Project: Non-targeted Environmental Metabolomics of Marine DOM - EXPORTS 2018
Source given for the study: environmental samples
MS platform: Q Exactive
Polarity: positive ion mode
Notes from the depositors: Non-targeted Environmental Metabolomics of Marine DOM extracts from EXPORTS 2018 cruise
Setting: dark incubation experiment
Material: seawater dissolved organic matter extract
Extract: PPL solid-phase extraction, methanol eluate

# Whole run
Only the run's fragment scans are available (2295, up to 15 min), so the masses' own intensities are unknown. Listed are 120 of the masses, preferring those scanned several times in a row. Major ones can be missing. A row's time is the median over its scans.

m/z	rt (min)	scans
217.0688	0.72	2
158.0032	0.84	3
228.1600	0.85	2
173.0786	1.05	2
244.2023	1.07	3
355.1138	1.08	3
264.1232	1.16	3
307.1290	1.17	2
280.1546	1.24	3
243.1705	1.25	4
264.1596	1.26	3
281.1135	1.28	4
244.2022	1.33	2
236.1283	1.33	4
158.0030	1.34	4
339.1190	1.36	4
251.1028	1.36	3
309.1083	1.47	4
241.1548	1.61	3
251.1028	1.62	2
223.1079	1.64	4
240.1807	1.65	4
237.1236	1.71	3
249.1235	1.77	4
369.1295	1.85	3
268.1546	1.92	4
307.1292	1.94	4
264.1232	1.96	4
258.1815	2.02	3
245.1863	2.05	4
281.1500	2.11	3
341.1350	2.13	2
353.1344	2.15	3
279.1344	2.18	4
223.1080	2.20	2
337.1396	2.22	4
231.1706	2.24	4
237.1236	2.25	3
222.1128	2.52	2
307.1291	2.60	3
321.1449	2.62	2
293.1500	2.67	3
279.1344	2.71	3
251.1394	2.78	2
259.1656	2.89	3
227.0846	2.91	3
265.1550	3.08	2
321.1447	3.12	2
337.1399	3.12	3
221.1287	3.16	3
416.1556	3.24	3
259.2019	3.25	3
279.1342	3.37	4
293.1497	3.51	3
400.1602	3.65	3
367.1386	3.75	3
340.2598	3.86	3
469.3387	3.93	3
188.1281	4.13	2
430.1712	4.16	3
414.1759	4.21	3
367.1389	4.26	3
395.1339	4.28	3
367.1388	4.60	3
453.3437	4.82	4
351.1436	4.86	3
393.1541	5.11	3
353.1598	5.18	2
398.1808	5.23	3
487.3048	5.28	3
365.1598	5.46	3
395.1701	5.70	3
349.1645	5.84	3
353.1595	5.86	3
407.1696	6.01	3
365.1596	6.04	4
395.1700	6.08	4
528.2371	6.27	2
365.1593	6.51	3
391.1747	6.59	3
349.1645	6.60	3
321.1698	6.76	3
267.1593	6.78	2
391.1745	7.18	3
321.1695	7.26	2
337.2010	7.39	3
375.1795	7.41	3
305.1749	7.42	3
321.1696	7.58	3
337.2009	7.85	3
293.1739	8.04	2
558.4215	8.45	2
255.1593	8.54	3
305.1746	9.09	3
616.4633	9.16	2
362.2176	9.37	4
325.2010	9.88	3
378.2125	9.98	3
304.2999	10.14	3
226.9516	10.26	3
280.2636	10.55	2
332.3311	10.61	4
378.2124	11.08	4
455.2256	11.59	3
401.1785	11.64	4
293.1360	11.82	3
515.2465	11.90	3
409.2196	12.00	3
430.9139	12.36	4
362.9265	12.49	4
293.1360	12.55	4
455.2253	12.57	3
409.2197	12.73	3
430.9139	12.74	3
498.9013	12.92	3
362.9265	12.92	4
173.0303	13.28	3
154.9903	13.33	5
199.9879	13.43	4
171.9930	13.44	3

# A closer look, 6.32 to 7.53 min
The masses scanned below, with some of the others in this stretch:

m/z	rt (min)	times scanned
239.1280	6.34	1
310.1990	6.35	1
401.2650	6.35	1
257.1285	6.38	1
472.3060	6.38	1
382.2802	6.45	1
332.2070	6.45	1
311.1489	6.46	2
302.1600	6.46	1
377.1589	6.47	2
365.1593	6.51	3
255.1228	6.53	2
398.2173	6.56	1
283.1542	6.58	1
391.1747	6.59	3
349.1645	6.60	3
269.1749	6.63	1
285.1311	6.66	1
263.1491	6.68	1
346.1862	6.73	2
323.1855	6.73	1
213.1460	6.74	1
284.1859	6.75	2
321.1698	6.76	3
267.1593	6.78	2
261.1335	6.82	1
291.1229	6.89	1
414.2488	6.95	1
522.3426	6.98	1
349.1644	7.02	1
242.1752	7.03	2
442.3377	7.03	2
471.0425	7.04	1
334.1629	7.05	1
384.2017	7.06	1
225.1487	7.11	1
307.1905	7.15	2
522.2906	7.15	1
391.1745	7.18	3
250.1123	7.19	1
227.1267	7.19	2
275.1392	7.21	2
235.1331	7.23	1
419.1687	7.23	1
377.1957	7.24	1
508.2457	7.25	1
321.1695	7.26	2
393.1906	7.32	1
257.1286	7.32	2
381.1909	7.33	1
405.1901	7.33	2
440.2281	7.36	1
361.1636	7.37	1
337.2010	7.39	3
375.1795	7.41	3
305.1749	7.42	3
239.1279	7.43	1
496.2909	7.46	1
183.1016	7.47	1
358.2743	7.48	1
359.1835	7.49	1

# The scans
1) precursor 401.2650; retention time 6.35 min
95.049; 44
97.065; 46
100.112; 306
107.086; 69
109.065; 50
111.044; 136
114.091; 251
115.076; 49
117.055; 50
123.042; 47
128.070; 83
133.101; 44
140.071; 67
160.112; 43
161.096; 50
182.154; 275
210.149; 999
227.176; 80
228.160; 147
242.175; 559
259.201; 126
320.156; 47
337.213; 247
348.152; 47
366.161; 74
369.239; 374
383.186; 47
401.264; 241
Likely formula C20H36N2O6 ([M+H]+, ion C20H37N2O6+). Class: Fatty Acyls.
Candidates for C20H36N2O6 [M+H]+, with the chance of each:
  COC(=O)CCCCC(=O)NCCCCCCNC(=O)CCCCC(=O)OC, p=0.24
  O=C(O)CCCCCC(=O)NCCCCCCNC(=O)CCCCCC(=O)O, p=0.03
  other, p=0.73
Peak formulas, by exact mass:
  m/z 401.264 C20H37N2O6+ precursor
  m/z 369.239 C19H33N2O5+ (loss of CH4O)
  m/z 337.213 C18H29N2O4+
  m/z 259.201 C13H27N2O3+ (loss of C7H10O3)
  m/z 242.175 C13H24NO3+ (loss of C7H13NO3)
  m/z 228.160 C12H22NO3+ (loss of C8H15NO3)
  m/z 227.176 C12H23N2O2+ (loss of C8H14O4)
  m/z 210.149 C12H20NO2+ (loss of C8H17NO4)
  m/z 182.154 C11H20NO+
  m/z 161.096 C11H13O+
  m/z 160.112 C11H14N+
  m/z 140.071 C7H10NO2+
  m/z 133.101 C10H13+
  m/z 128.070 C6H10NO2+
  m/z 117.055 C5H9O3+
  m/z 115.076 C6H11O2+
  m/z 114.091 C6H12NO+
  m/z 111.044 C6H7O2+
  m/z 109.065 C7H9O+
  m/z 107.086 C8H11+
  m/z 100.112 C6H14N+
  m/z 97.065 C6H9O+
  m/z 95.049 C6H7O+

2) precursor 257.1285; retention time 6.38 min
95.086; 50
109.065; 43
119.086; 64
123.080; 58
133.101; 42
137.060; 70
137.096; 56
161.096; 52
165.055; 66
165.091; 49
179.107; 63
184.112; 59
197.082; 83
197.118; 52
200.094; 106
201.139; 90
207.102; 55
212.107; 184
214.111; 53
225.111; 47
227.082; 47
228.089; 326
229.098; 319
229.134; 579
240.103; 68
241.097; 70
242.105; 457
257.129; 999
The ion is C15H17N2O2+.
Peak formulas, by exact mass:
  m/z 257.129 C15H17N2O2+ precursor
  m/z 242.105 C14H14N2O2+•
  m/z 241.097 C14H13N2O2+ (loss of CH4)
  m/z 240.103 C15H14NO2+ (loss of NH3)
  m/z 229.134 C14H17N2O+ (loss of CO)
  m/z 229.098 C13H13N2O2+ (loss of C2H4)
  m/z 228.089 C13H12N2O2+•
  m/z 227.082 C13H11N2O2+ (loss of C2H6)
  m/z 212.107 C14H14NO+ (loss of CH3NO)
  m/z 201.139 C13H17N2+ (loss of C2O2)
  m/z 200.094 C12H12N2O+•
  m/z 184.112 C13H14N+ (loss of C2H3NO2)
  m/z 179.107 C11H15O2+ (loss of C4H2N2)
  m/z 165.091 C10H13O2+ (loss of C5H4N2)
  m/z 161.096 C11H13O+ (loss of C4H4N2O)
  m/z 137.096 C9H13O+ (loss of C6H4N2O)
  m/z 137.060 C8H9O2+ (loss of C7H8N2)
  m/z 133.101 C10H13+ (loss of C5H4N2O2)
  m/z 119.086 C9H11+ (loss of C6H6N2O2)
  m/z 109.065 C7H9O+ (loss of C8H8N2O)
  m/z 95.086 C7H11+ (loss of C8H6N2O2)

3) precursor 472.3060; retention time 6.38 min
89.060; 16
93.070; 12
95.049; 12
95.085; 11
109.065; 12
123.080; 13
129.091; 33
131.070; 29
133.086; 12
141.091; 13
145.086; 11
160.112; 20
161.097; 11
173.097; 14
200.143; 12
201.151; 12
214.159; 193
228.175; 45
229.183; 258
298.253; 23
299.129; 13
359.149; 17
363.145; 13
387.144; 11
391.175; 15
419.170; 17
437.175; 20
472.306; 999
Best ion formula, uncertain: C28H42NO5+.
Peak formulas, by exact mass:
  m/z 472.306 C28H42NO5+ precursor
  m/z 299.129 C18H19O4+ (loss of C10H23NO)
  m/z 298.253 C21H32N+ (loss of C7H10O5)
  m/z 229.183 C16H23N+•
  m/z 228.175 C16H22N+
  m/z 214.159 C15H20N+
  m/z 200.143 C14H18N+
  m/z 173.097 C12H13O+
  m/z 161.097 C11H13O+
  m/z 160.112 C11H14N+
  m/z 145.086 C7H13O3+
  m/z 141.091 C8H13O2+
  m/z 131.070 C6H11O3+
  m/z 129.091 C7H13O2+
  m/z 109.065 C7H9O+
  m/z 95.085 C7H11+
  m/z 95.049 C6H7O+
  m/z 93.070 C7H9+

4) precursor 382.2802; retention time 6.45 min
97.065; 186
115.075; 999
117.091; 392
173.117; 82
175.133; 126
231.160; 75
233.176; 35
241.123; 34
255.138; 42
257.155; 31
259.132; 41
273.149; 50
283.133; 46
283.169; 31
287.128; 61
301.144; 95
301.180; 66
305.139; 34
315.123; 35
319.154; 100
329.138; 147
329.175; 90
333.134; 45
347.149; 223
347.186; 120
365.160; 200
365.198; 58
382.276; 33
Likely formula C18H36O7 ([M+NH4]+, ion C18H40NO7+).
Peak formulas, by exact mass:
  m/z 382.276 C18H40NO7+ precursor
  m/z 175.133 C9H19O3+
  m/z 173.117 C9H17O3+
  m/z 117.091 C6H13O2+
  m/z 115.075 C6H11O2+
  m/z 97.065 C6H9O+

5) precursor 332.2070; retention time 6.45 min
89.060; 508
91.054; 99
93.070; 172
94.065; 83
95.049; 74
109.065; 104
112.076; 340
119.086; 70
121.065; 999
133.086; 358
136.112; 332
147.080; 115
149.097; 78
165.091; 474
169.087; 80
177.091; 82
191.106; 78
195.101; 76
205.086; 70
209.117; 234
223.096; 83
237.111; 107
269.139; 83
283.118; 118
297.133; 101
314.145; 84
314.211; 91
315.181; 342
The ion is C16H30NO6+.
Peak formulas, by exact mass:
  m/z 315.181 C16H27O6+ (loss of NH3)
  m/z 269.139 C14H21O5+
  m/z 177.091 C11H13O2+
  m/z 169.087 C9H13O3+ (loss of C7H17NO3)
  m/z 165.091 C10H13O2+
  m/z 149.097 C10H13O+
  m/z 147.080 C10H11O+
  m/z 133.086 C6H13O3+ (loss of C10H17NO3)
  m/z 121.065 C8H9O+
  m/z 119.086 C9H11+
  m/z 109.065 C7H9O+
  m/z 95.049 C6H7O+
  m/z 93.070 C7H9+
  m/z 91.054 C7H7+
  m/z 89.060 C4H9O2+

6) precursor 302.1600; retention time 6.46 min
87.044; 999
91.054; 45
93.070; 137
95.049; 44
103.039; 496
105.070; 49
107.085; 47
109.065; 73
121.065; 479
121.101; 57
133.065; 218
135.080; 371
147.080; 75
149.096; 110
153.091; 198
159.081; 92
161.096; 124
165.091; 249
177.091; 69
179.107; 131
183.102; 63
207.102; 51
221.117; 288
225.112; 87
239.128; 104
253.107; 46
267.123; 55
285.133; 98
Likely formula C14H20O6 ([M+NH4]+, ion C14H24NO6+).
Peak formulas, by exact mass:
  m/z 285.133 C14H21O6+ (loss of NH3)
  m/z 267.123 C14H19O5+ (loss of H2O + NH3)
  m/z 253.107 C13H17O5+
  m/z 239.128 C13H19O4+ (loss of CH5NO2)
  m/z 225.112 C12H17O4+ (loss of C2H7NO2)
  m/z 221.117 C13H17O3+
  m/z 207.102 C12H15O3+
  m/z 183.102 C10H15O3+ (loss of C4H9NO3)
  m/z 179.107 C11H15O2+ (loss of C3H9NO4)
  m/z 177.091 C11H13O2+
  m/z 165.091 C10H13O2+ (loss of C4H11NO4)
  m/z 161.096 C11H13O+
  m/z 159.081 C11H11O+
  m/z 153.091 C9H13O2+ (loss of C5H11NO4)
  m/z 149.096 C10H13O+ (loss of C4H11NO5)
  m/z 147.080 C10H11O+
  m/z 135.080 C9H11O+ (loss of C5H13NO5)
  m/z 133.065 C9H9O+
  m/z 121.101 C9H13+ (loss of C5H11NO6)
  m/z 121.065 C8H9O+ (loss of C6H15NO5)
  m/z 109.065 C7H9O+ (loss of C7H15NO5)
  m/z 107.085 C8H11+ (loss of C6H13NO6)
  m/z 105.070 C8H9+ (loss of C6H15NO6)
  m/z 103.039 C4H7O3+ (loss of C10H17NO3)
  m/z 95.049 C6H7O+
  m/z 93.070 C7H9+
  m/z 91.054 C7H7+
  m/z 87.044 C4H7O2+

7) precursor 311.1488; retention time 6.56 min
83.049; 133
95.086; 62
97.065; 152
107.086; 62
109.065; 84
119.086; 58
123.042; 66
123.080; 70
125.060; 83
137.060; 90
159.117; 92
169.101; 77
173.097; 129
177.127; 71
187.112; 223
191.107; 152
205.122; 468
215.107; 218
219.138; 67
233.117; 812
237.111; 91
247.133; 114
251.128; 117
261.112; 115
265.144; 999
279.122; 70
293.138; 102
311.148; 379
Likely formula C16H22O6 ([M+H]+, ion C16H23O6+).
Peak formulas, by exact mass:
  m/z 311.148 C16H23O6+ precursor
  m/z 293.138 C16H21O5+ (loss of H2O)
  m/z 265.144 C15H21O4+ (loss of CH2O2)
  m/z 261.112 C15H17O4+
  m/z 251.128 C14H19O4+ (loss of C2H4O2)
  m/z 247.133 C15H19O3+ (loss of CH2O2 + H2O)
  m/z 233.117 C14H17O3+ (loss of C2H6O3)
  m/z 219.138 C14H19O2+ (loss of C2H4O4)
  m/z 215.107 C14H15O2+
  m/z 205.122 C13H17O2+ (loss of C3H6O4)
  m/z 191.107 C12H15O2+ (loss of C4H8O4)
  m/z 187.112 C13H15O+ (loss of C3H8O5)
  m/z 177.127 C12H17O+ (loss of C4H6O5)
  m/z 173.097 C12H13O+ (loss of C4H10O5)
  m/z 169.101 C13H13+
  m/z 159.117 C12H15+ (loss of C4H8O6)
  m/z 137.060 C8H9O2+ (loss of C8H14O4)
  m/z 125.060 C7H9O2+ (loss of C9H14O4)
  m/z 119.086 C9H11+ (loss of C7H12O6)
  m/z 109.065 C7H9O+
  m/z 107.086 C8H11+
  m/z 97.065 C6H9O+
  m/z 95.086 C7H11+
  m/z 83.049 C5H7O+

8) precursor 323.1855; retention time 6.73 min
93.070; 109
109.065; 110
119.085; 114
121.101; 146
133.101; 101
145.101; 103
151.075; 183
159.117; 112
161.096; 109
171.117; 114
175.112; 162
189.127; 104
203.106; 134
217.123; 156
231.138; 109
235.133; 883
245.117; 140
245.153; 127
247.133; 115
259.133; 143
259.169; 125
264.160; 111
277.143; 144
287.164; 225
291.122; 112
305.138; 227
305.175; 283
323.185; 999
The ion is C18H27O5+.
Peak formulas, by exact mass:
  m/z 323.185 C18H27O5+ precursor
  m/z 305.175 C18H25O4+ (loss of H2O)
  m/z 287.164 C18H23O3+ (loss of 2 H2O)
  m/z 277.143 C16H21O4+ (loss of C2H6O)
  m/z 259.169 C17H23O2+ (loss of CH2O2 + H2O)
  m/z 259.133 C16H19O3+
  m/z 247.133 C15H19O3+ (loss of C3H8O2)
  m/z 245.153 C16H21O2+ (loss of C2H6O3)
  m/z 245.117 C15H17O3+
  m/z 235.133 C14H19O3+ (loss of C4H8O2)
  m/z 231.138 C15H19O2+ (loss of C3H8O3)
  m/z 217.123 C14H17O2+ (loss of C4H10O3)
  m/z 203.106 C13H15O2+ (loss of C5H12O3)
  m/z 189.127 C13H17O+ (loss of C5H10O4)
  m/z 175.112 C12H15O+ (loss of C6H12O4)
  m/z 171.117 C13H15+ (loss of C5H12O5)
  m/z 161.096 C11H13O+ (loss of C7H14O4)
  m/z 159.117 C12H15+ (loss of C6H12O5)
  m/z 151.075 C9H11O2+ (loss of C9H16O3)
  m/z 145.101 C11H13+ (loss of C7H14O5)
  m/z 133.101 C10H13+ (loss of C8H14O5)
  m/z 121.101 C9H13+
  m/z 119.085 C9H11+
  m/z 109.065 C7H9O+
  m/z 93.070 C7H9+

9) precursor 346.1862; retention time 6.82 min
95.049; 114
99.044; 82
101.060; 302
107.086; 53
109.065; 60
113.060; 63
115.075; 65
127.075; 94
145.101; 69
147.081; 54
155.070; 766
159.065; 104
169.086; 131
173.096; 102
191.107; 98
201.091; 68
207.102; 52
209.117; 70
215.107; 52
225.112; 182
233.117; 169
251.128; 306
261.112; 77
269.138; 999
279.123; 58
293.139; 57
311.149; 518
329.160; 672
Likely formula C16H24O7 ([M+NH4]+, ion C16H28NO7+).
Peak formulas, by exact mass:
  m/z 329.160 C16H25O7+ (loss of NH3)
  m/z 311.149 C16H23O6+ (loss of H2O + NH3)
  m/z 293.139 C16H21O5+ (loss of 2 H2O + NH3)
  m/z 279.123 C15H19O5+
  m/z 269.138 C14H21O5+ (loss of C2H7NO2)
  m/z 261.112 C15H17O4+
  m/z 251.128 C14H19O4+
  m/z 233.117 C14H17O3+
  m/z 225.112 C12H17O4+ (loss of C4H11NO3)
  m/z 215.107 C14H15O2+
  m/z 209.117 C12H17O3+ (loss of C4H11NO4)
  m/z 201.091 C13H13O2+
  m/z 173.096 C12H13O+
  m/z 169.086 C9H13O3+ (loss of C7H15NO4)
  m/z 159.065 C7H11O4+ (loss of C9H17NO3)
  m/z 155.070 C8H11O3+ (loss of C8H17NO4)
  m/z 147.081 C10H11O+
  m/z 145.101 C11H13+
  m/z 127.075 C7H11O2+
  m/z 115.075 C6H11O2+
  m/z 113.060 C6H9O2+
  m/z 109.065 C7H9O+
  m/z 107.086 C8H11+
  m/z 101.060 C5H9O2+
  m/z 99.044 C5H7O2+
  m/z 95.049 C6H7O+

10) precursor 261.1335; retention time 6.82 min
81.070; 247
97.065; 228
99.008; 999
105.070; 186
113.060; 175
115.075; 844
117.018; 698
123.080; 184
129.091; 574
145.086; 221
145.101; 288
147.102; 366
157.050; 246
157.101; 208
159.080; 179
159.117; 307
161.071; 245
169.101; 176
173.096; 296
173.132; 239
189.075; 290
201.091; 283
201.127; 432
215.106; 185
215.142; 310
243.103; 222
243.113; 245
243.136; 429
Precursor loses C5H8O4 to 129.091, C6H10O4 to 115.075, C6H12O6 to 81.070. Small ions: 157.050 C7H9O4+, 147.102 C7H15O3+, 145.086 C7H13O3+, 129.091 C7H13O2+, 117.018 C4H5O4+, 115.075 C6H11O2+, 113.060 C6H9O2+, 99.008 C4H3O3+, 97.065 C6H9O+, 81.070 C6H9+. Formula candidates: C12H21O6+, score 0.21. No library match.

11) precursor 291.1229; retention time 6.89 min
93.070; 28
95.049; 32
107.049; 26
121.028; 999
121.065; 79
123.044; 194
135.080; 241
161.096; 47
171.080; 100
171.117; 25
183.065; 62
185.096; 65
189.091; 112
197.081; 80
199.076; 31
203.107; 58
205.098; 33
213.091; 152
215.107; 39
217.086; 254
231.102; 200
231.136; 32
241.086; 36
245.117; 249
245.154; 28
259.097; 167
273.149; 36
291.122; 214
Likely formula C16H18O5 ([M+H]+, ion C16H19O5+).
Peak formulas, by exact mass:
  m/z 291.122 C16H19O5+ precursor
  m/z 259.097 C15H15O4+ (loss of CH4O)
  m/z 245.117 C15H17O3+ (loss of CH2O2)
  m/z 231.102 C14H15O3+ (loss of C2H4O2)
  m/z 217.086 C13H13O3+ (loss of C3H6O2)
  m/z 213.091 C14H13O2+ (loss of C2H6O3)
  m/z 203.107 C13H15O2+ (loss of C3H4O3)
  m/z 197.081 C10H13O4+ (loss of C6H6O)
  m/z 189.091 C12H13O2+ (loss of C4H6O3)
  m/z 185.096 C13H13O+ (loss of C3H6O4)
  m/z 183.065 C9H11O4+ (loss of C7H8O)
  m/z 171.080 C12H11O+ (loss of C4H8O4)
  m/z 161.096 C11H13O+ (loss of C5H6O4)
  m/z 135.080 C9H11O+ (loss of C7H8O4)
  m/z 123.044 C7H7O2+ (loss of C9H12O3)
  m/z 121.065 C8H9O+ (loss of C8H10O4)
  m/z 121.028 C7H5O2+ (loss of C9H14O3)

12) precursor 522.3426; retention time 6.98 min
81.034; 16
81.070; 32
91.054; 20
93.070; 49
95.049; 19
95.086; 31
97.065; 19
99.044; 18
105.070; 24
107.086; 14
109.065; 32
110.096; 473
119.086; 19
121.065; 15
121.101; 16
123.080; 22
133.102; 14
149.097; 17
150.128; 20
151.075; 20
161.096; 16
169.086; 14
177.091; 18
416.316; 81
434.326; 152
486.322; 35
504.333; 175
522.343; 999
The ion is C29H48NO7+.
Peak formulas, by exact mass:
  m/z 522.343 C29H48NO7+ precursor
  m/z 504.333 C29H46NO6+ (loss of H2O)
  m/z 486.322 C29H44NO5+ (loss of 2 H2O)
  m/z 434.326 C26H44NO4+ (loss of C3H4O3)
  m/z 416.316 C26H42NO3+ (loss of C3H6O4)
  m/z 151.075 C9H11O2+
  m/z 150.128 C10H16N+
  m/z 119.086 C9H11+
  m/z 110.096 C7H12N+
  m/z 109.065 C7H9O+
  m/z 105.070 C8H9+
  m/z 97.065 C6H9O+
  m/z 95.086 C7H11+
  m/z 95.049 C6H7O+
  m/z 93.070 C7H9+
  m/z 91.054 C7H7+
  m/z 81.070 C6H9+

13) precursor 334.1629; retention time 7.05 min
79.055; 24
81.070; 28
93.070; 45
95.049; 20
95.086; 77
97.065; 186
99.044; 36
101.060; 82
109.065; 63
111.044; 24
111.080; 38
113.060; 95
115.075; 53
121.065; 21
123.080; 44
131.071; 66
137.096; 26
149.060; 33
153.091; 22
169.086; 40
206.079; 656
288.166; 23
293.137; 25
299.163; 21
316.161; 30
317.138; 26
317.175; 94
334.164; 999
The ion is C16H25NNaO5+. This ion alone may not settle the call.
Peak formulas, by exact mass:
  m/z 334.164 C16H25NNaO5+ precursor
  m/z 206.079 C9H13NNaO3+ (loss of C7H12O2)
  m/z 169.086 C9H13O3+ (loss of C7H12NNaO2)
  m/z 149.060 C9H9O2+ (loss of C7H16NNaO3)
  m/z 131.071 C6H11O3+
  m/z 115.075 C6H11O2+
  m/z 113.060 C6H9O2+
  m/z 111.080 C7H11O+
  m/z 109.065 C7H9O+
  m/z 101.060 C5H9O2+
  m/z 99.044 C5H7O2+
  m/z 97.065 C6H9O+
  m/z 95.086 C7H11+
  m/z 93.070 C7H9+
  m/z 81.070 C6H9+

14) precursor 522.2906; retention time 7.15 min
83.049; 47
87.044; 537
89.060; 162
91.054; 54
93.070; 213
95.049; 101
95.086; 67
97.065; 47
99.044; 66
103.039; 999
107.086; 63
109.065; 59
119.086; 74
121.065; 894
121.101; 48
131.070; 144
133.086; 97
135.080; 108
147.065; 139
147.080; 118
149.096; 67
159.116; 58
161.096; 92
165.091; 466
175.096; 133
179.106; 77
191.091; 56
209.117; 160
Likely formula C24H40O11 ([M+NH4]+, ion C24H44NO11+).
Candidates for C24H40O11 [M+NH4]+, with the chance of each:
  O=C(O)COCCOCCOCCOCCOCCOCCOCCOCCOc1ccccc1, p=0.27
  other, p=0.73
Peak formulas, by exact mass:
  m/z 209.117 C12H17O3+
  m/z 191.091 C8H15O5+
  m/z 179.106 C11H15O2+
  m/z 175.096 C8H15O4+
  m/z 165.091 C10H13O2+
  m/z 161.096 C11H13O+
  m/z 159.116 C12H15+
  m/z 149.096 C10H13O+
  m/z 147.080 C10H11O+
  m/z 147.065 C6H11O4+
  m/z 135.080 C9H11O+
  m/z 133.086 C6H13O3+
  m/z 131.070 C6H11O3+
  m/z 121.101 C9H13+
  m/z 121.065 C8H9O+
  m/z 119.086 C9H11+
  m/z 109.065 C7H9O+
  m/z 107.086 C8H11+
  m/z 103.039 C4H7O3+
  m/z 99.044 C5H7O2+
  m/z 97.065 C6H9O+
  m/z 95.086 C7H11+
  m/z 95.049 C6H7O+
  m/z 93.070 C7H9+
  m/z 91.054 C7H7+
  m/z 89.060 C4H9O2+
  m/z 87.044 C4H7O2+
  m/z 83.049 C5H7O+

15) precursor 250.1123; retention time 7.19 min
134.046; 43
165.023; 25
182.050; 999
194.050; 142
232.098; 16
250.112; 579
Tentatively N-(3-methylbut-2-enyl)-2-methylsulfanyl-7H-purin-6-amine, CSc1nc(NCC=C(C)C)c2[nH]cnc2n1 (C11H15N5S, [M+H]+).
Candidates for C11H15N5S [M+H]+, with the chance of each:
  N-(3-methylbut-2-enyl)-2-methylsulfanyl-7H-purin-6-amine, CSc1nc(NCC=C(C)C)c2[nH]cnc2n1, p=0.61
  other, p=0.39
Peak formulas, by exact mass:
  m/z 250.112 C11H16N5S+ precursor
  m/z 194.050 C7H8N5S+ (loss of C4H8)
  m/z 182.050 C6H8N5S+ (loss of C5H8)
  m/z 134.046 C5H4N5+ (loss of C6H12S)

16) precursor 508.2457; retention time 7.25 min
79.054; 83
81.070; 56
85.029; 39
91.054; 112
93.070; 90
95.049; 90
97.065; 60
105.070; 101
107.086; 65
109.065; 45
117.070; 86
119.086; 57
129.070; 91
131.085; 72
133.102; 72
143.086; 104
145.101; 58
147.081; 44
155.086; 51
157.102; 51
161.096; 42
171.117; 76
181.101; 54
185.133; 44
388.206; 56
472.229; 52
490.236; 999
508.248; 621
Precursor loses H2O to 490.236. Small ions: 171.117 C13H15+, 157.102 C12H13+, 155.086 C12H11+, 145.101 C11H13+, 143.086 C11H11+, 133.102 C10H13+, 131.085 C10H11+, 129.070 C10H9+, 119.086 C9H11+, 117.070 C9H9+, 107.086 C8H11+, 105.070 C8H9+, 97.065 C6H9O+, 95.049 C6H7O+, 93.070 C7H9+, 91.054 C7H7+, 81.070 C6H9+, 79.054 C6H7+. Formula candidates: C31H35NNaO4+, score 0.26; C23H39N3NaO6S+, score 0.09. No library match.

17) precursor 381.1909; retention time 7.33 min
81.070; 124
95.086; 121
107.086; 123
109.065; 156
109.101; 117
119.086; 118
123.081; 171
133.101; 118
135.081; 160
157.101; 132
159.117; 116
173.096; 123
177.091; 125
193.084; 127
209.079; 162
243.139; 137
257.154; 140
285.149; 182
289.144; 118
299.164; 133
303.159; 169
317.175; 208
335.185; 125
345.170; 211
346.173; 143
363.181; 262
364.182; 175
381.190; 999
Likely formula C20H28O7 ([M+H]+, ion C20H29O7+).
Peak formulas, by exact mass:
  m/z 381.190 C20H29O7+ precursor
  m/z 363.181 C20H27O6+ (loss of H2O)
  m/z 345.170 C20H25O5+ (loss of 2 H2O)
  m/z 335.185 C19H27O5+ (loss of CH2O2)
  m/z 317.175 C19H25O4+ (loss of CH2O2 + H2O)
  m/z 303.159 C18H23O4+ (loss of C2H6O3)
  m/z 299.164 C19H23O3+
  m/z 289.144 C17H21O4+ (loss of C3H8O3)
  m/z 285.149 C18H21O3+
  m/z 257.154 C17H21O2+ (loss of C3H8O5)
  m/z 243.139 C16H19O2+ (loss of C4H10O5)
  m/z 177.091 C11H13O2+
  m/z 173.096 C12H13O+
  m/z 159.117 C12H15+
  m/z 157.101 C12H13+
  m/z 135.081 C9H11O+
  m/z 133.101 C10H13+
  m/z 119.086 C9H11+
  m/z 109.101 C8H13+
  m/z 109.065 C7H9O+
  m/z 107.086 C8H11+
  m/z 95.086 C7H11+
  m/z 81.070 C6H9+

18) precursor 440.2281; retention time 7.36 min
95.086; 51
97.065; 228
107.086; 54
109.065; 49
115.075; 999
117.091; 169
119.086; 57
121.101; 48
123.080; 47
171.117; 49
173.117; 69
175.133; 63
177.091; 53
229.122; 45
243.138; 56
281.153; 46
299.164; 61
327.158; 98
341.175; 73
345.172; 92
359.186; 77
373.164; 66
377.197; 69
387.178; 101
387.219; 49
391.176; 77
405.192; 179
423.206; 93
Likely formula C22H30O8 ([M+NH4]+, ion C22H34NO8+).
Peak formulas, by exact mass:
  m/z 405.192 C22H29O7+ (loss of H2O + NH3)
  m/z 391.176 C21H27O7+
  m/z 377.197 C21H29O6+ (loss of CH5NO2)
  m/z 373.164 C21H25O6+
  m/z 359.186 C21H27O5+
  m/z 341.175 C21H25O4+
  m/z 327.158 C20H23O4+
  m/z 299.164 C19H23O3+
  m/z 281.153 C19H21O2+
  m/z 243.138 C16H19O2+ (loss of C6H15NO6)
  m/z 229.122 C15H17O2+
  m/z 177.091 C11H13O2+
  m/z 175.133 C9H19O3+
  m/z 173.117 C9H17O3+
  m/z 171.117 C13H15+
  m/z 121.101 C9H13+
  m/z 119.086 C9H11+
  m/z 117.091 C6H13O2+
  m/z 115.075 C6H11O2+
  m/z 109.065 C7H9O+
  m/z 107.086 C8H11+
  m/z 97.065 C6H9O+
  m/z 95.086 C7H11+

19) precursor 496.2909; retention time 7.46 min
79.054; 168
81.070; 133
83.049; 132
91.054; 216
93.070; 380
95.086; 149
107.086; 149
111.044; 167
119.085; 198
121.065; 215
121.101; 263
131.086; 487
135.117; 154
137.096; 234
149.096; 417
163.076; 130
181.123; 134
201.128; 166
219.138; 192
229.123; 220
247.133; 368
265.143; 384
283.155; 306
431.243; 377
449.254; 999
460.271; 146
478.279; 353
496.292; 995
The ion is C26H42NO8+.
Peak formulas, by exact mass:
  m/z 496.292 C26H42NO8+ precursor
  m/z 478.279 C26H40NO7+ (loss of H2O)
  m/z 449.254 C25H37O7+ (loss of CH5NO)
  m/z 431.243 C25H35O6+
  m/z 283.155 C15H23O5+
  m/z 265.143 C15H21O4+
  m/z 247.133 C15H19O3+
  m/z 229.123 C15H17O2+
  m/z 219.138 C14H19O2+
  m/z 201.128 C14H17O+
  m/z 181.123 C11H17O2+
  m/z 163.076 C10H11O2+
  m/z 149.096 C10H13O+
  m/z 137.096 C9H13O+
  m/z 135.117 C10H15+
  m/z 131.086 C10H11+
  m/z 121.101 C9H13+
  m/z 121.065 C8H9O+
  m/z 119.085 C9H11+
  m/z 111.044 C6H7O2+
  m/z 107.086 C8H11+
  m/z 95.086 C7H11+
  m/z 93.070 C7H9+
  m/z 91.054 C7H7+
  m/z 83.049 C5H7O+
  m/z 81.070 C6H9+
  m/z 79.054 C6H7+

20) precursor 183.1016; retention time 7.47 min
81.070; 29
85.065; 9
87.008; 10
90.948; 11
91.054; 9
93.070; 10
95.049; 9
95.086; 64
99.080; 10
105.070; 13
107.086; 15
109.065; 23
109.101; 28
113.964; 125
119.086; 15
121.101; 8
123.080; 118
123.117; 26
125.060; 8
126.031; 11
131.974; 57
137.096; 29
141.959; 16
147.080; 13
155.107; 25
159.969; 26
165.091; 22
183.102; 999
Likely formula C10H14O3 ([M+H]+, ion C10H15O3+).
Peak formulas, by exact mass:
  m/z 183.102 C10H15O3+ precursor
  m/z 165.091 C10H13O2+ (loss of H2O)
  m/z 155.107 C9H15O2+ (loss of CO)
  m/z 147.080 C10H11O+ (loss of 2 H2O)
  m/z 137.096 C9H13O+ (loss of CH2O2)
  m/z 125.060 C7H9O2+ (loss of C3H6O)
  m/z 121.101 C9H13+ (loss of CH2O3)
  m/z 119.086 C9H11+ (loss of CH2O2 + H2O)
  m/z 109.101 C8H13+ (loss of C2H2O3)
  m/z 109.065 C7H9O+ (loss of C3H6O2)
  m/z 107.086 C8H11+ (loss of C2H4O3)
  m/z 105.070 C8H9+ (loss of C2H6O3)
  m/z 99.080 C6H11O+ (loss of C4H4O2)
  m/z 95.086 C7H11+ (loss of C3H4O3)
  m/z 95.049 C6H7O+ (loss of C4H8O2)
  m/z 93.070 C7H9+ (loss of C3H6O3)
  m/z 91.054 C7H7+ (loss of C3H8O3)
  m/z 87.008 C3H3O3+ (loss of C7H12)
  m/z 85.065 C5H9O+ (loss of C5H6O2)
  m/z 81.070 C6H9+ (loss of C4H6O3)

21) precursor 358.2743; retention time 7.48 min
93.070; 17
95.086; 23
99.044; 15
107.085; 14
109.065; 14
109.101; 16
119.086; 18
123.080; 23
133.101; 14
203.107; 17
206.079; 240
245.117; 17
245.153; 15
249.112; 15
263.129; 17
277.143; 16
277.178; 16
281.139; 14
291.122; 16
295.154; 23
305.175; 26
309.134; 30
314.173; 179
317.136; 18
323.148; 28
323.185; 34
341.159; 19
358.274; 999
Small ions: 133.101 C10H13+, 119.086 C9H11+, 109.101 C8H13+, 109.065 C7H9O+, 107.085 C8H11+, 99.044 C5H7O2+, 95.086 C7H11+, 93.070 C7H9+. Formula: undetermined. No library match.

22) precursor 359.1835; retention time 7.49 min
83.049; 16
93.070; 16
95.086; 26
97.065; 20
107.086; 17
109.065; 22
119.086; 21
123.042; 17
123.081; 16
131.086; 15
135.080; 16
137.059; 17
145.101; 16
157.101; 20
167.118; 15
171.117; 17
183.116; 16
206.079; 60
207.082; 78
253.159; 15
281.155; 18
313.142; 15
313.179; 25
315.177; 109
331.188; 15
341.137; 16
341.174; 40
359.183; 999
Precursor loses CO to 331.188, CH2O2 to 313.179, C2H6O to 313.142. Small ions: 171.117 C13H15+, 167.118 C9H15N2O+, 157.101 C12H13+, 145.101 C11H13+, 135.080 C9H11O+, 131.086 C10H11+, 119.086 C9H11+, 109.065 C7H9O+, 107.086 C8H11+, 97.065 C6H9O+, 95.086 C7H11+, 93.070 C7H9+, 83.049 C5H7O+. Formula: undetermined. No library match.

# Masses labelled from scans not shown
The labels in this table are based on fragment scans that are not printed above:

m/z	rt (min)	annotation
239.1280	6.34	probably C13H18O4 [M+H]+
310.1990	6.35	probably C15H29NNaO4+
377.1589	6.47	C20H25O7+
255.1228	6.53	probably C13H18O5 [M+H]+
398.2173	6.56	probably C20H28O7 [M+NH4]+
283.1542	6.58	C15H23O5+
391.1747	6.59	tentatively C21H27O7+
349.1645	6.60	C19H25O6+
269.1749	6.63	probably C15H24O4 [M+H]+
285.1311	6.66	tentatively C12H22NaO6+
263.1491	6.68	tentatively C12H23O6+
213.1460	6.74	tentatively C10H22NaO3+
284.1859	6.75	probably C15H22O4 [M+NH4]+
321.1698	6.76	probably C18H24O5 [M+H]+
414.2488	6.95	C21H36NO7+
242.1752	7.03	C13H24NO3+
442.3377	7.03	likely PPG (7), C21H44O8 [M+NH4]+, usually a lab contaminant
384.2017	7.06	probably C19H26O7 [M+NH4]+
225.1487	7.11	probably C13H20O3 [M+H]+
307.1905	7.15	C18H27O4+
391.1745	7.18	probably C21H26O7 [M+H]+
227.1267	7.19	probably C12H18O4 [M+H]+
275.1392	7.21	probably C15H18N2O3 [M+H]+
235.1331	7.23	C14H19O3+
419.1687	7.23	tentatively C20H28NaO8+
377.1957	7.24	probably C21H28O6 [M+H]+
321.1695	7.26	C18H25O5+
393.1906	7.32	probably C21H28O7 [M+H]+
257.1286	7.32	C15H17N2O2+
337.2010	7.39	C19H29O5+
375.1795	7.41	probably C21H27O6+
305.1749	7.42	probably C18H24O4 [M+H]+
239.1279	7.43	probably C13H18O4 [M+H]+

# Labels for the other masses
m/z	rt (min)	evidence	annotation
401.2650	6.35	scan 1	probably C20H36N2O6 [M+H]+
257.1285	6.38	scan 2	C15H17N2O2+
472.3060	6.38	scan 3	tentatively C28H42NO5+
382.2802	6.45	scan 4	probably C18H36O7 [M+NH4]+
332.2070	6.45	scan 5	C16H30NO6+
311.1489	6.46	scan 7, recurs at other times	probably C16H22O6 [M+H]+ (perhaps background, or a peak's tail)
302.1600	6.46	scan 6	probably C14H20O6 [M+NH4]+, in a PEG-type series, so probably a contaminant
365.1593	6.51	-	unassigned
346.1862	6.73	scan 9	probably C16H24O7 [M+NH4]+, in a PEG-type series, so probably a contaminant
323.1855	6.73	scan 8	C18H27O5+
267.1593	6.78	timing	probably [M+H]+ of the molecule that gives 284.1859 (C15H22O4)
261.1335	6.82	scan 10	unassigned
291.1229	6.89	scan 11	probably C16H18O5 [M+H]+
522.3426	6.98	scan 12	C29H48NO7+
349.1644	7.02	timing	probably [M+H-H2O]+ of the molecule that gives 384.2017 (C19H26O7)
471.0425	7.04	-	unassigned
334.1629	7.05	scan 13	probably C16H25NNaO5+
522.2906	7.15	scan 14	probably C24H40O11 [M+NH4]+, in a PEG-type series, so probably a contaminant
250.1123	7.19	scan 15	tentatively N-(3-methylbut-2-enyl)-2-methylsulfanyl-7H-purin-6-amine, C11H15N5S [M+H]+
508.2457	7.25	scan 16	unassigned
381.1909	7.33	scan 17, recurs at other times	probably C20H28O7 [M+H]+ (perhaps background, or a peak's tail)
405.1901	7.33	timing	probably [M+H-H2O]+ of the molecule that gives 440.2281 (C22H30O8)
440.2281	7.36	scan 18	probably C22H30O8 [M+NH4]+
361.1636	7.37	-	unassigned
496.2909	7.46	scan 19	C26H42NO8+
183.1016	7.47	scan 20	probably C10H14O3 [M+H]+
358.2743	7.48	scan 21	unassigned
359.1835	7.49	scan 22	unassigned

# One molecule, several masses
- At 6.75 min, 2 masses probably come from one molecule, C15H22O4: 284.1859 [M+NH4]+ and 267.1593 [M+H]+.
- At 7.06 min, 2 masses probably come from one molecule, C19H26O7: 384.2017 [M+NH4]+ and 349.1644 [M+H-H2O]+.
- At 7.36 min, 2 masses probably come from one molecule, C22H30O8: 440.2281 [M+NH4]+ and 405.1901 [M+H-H2O]+.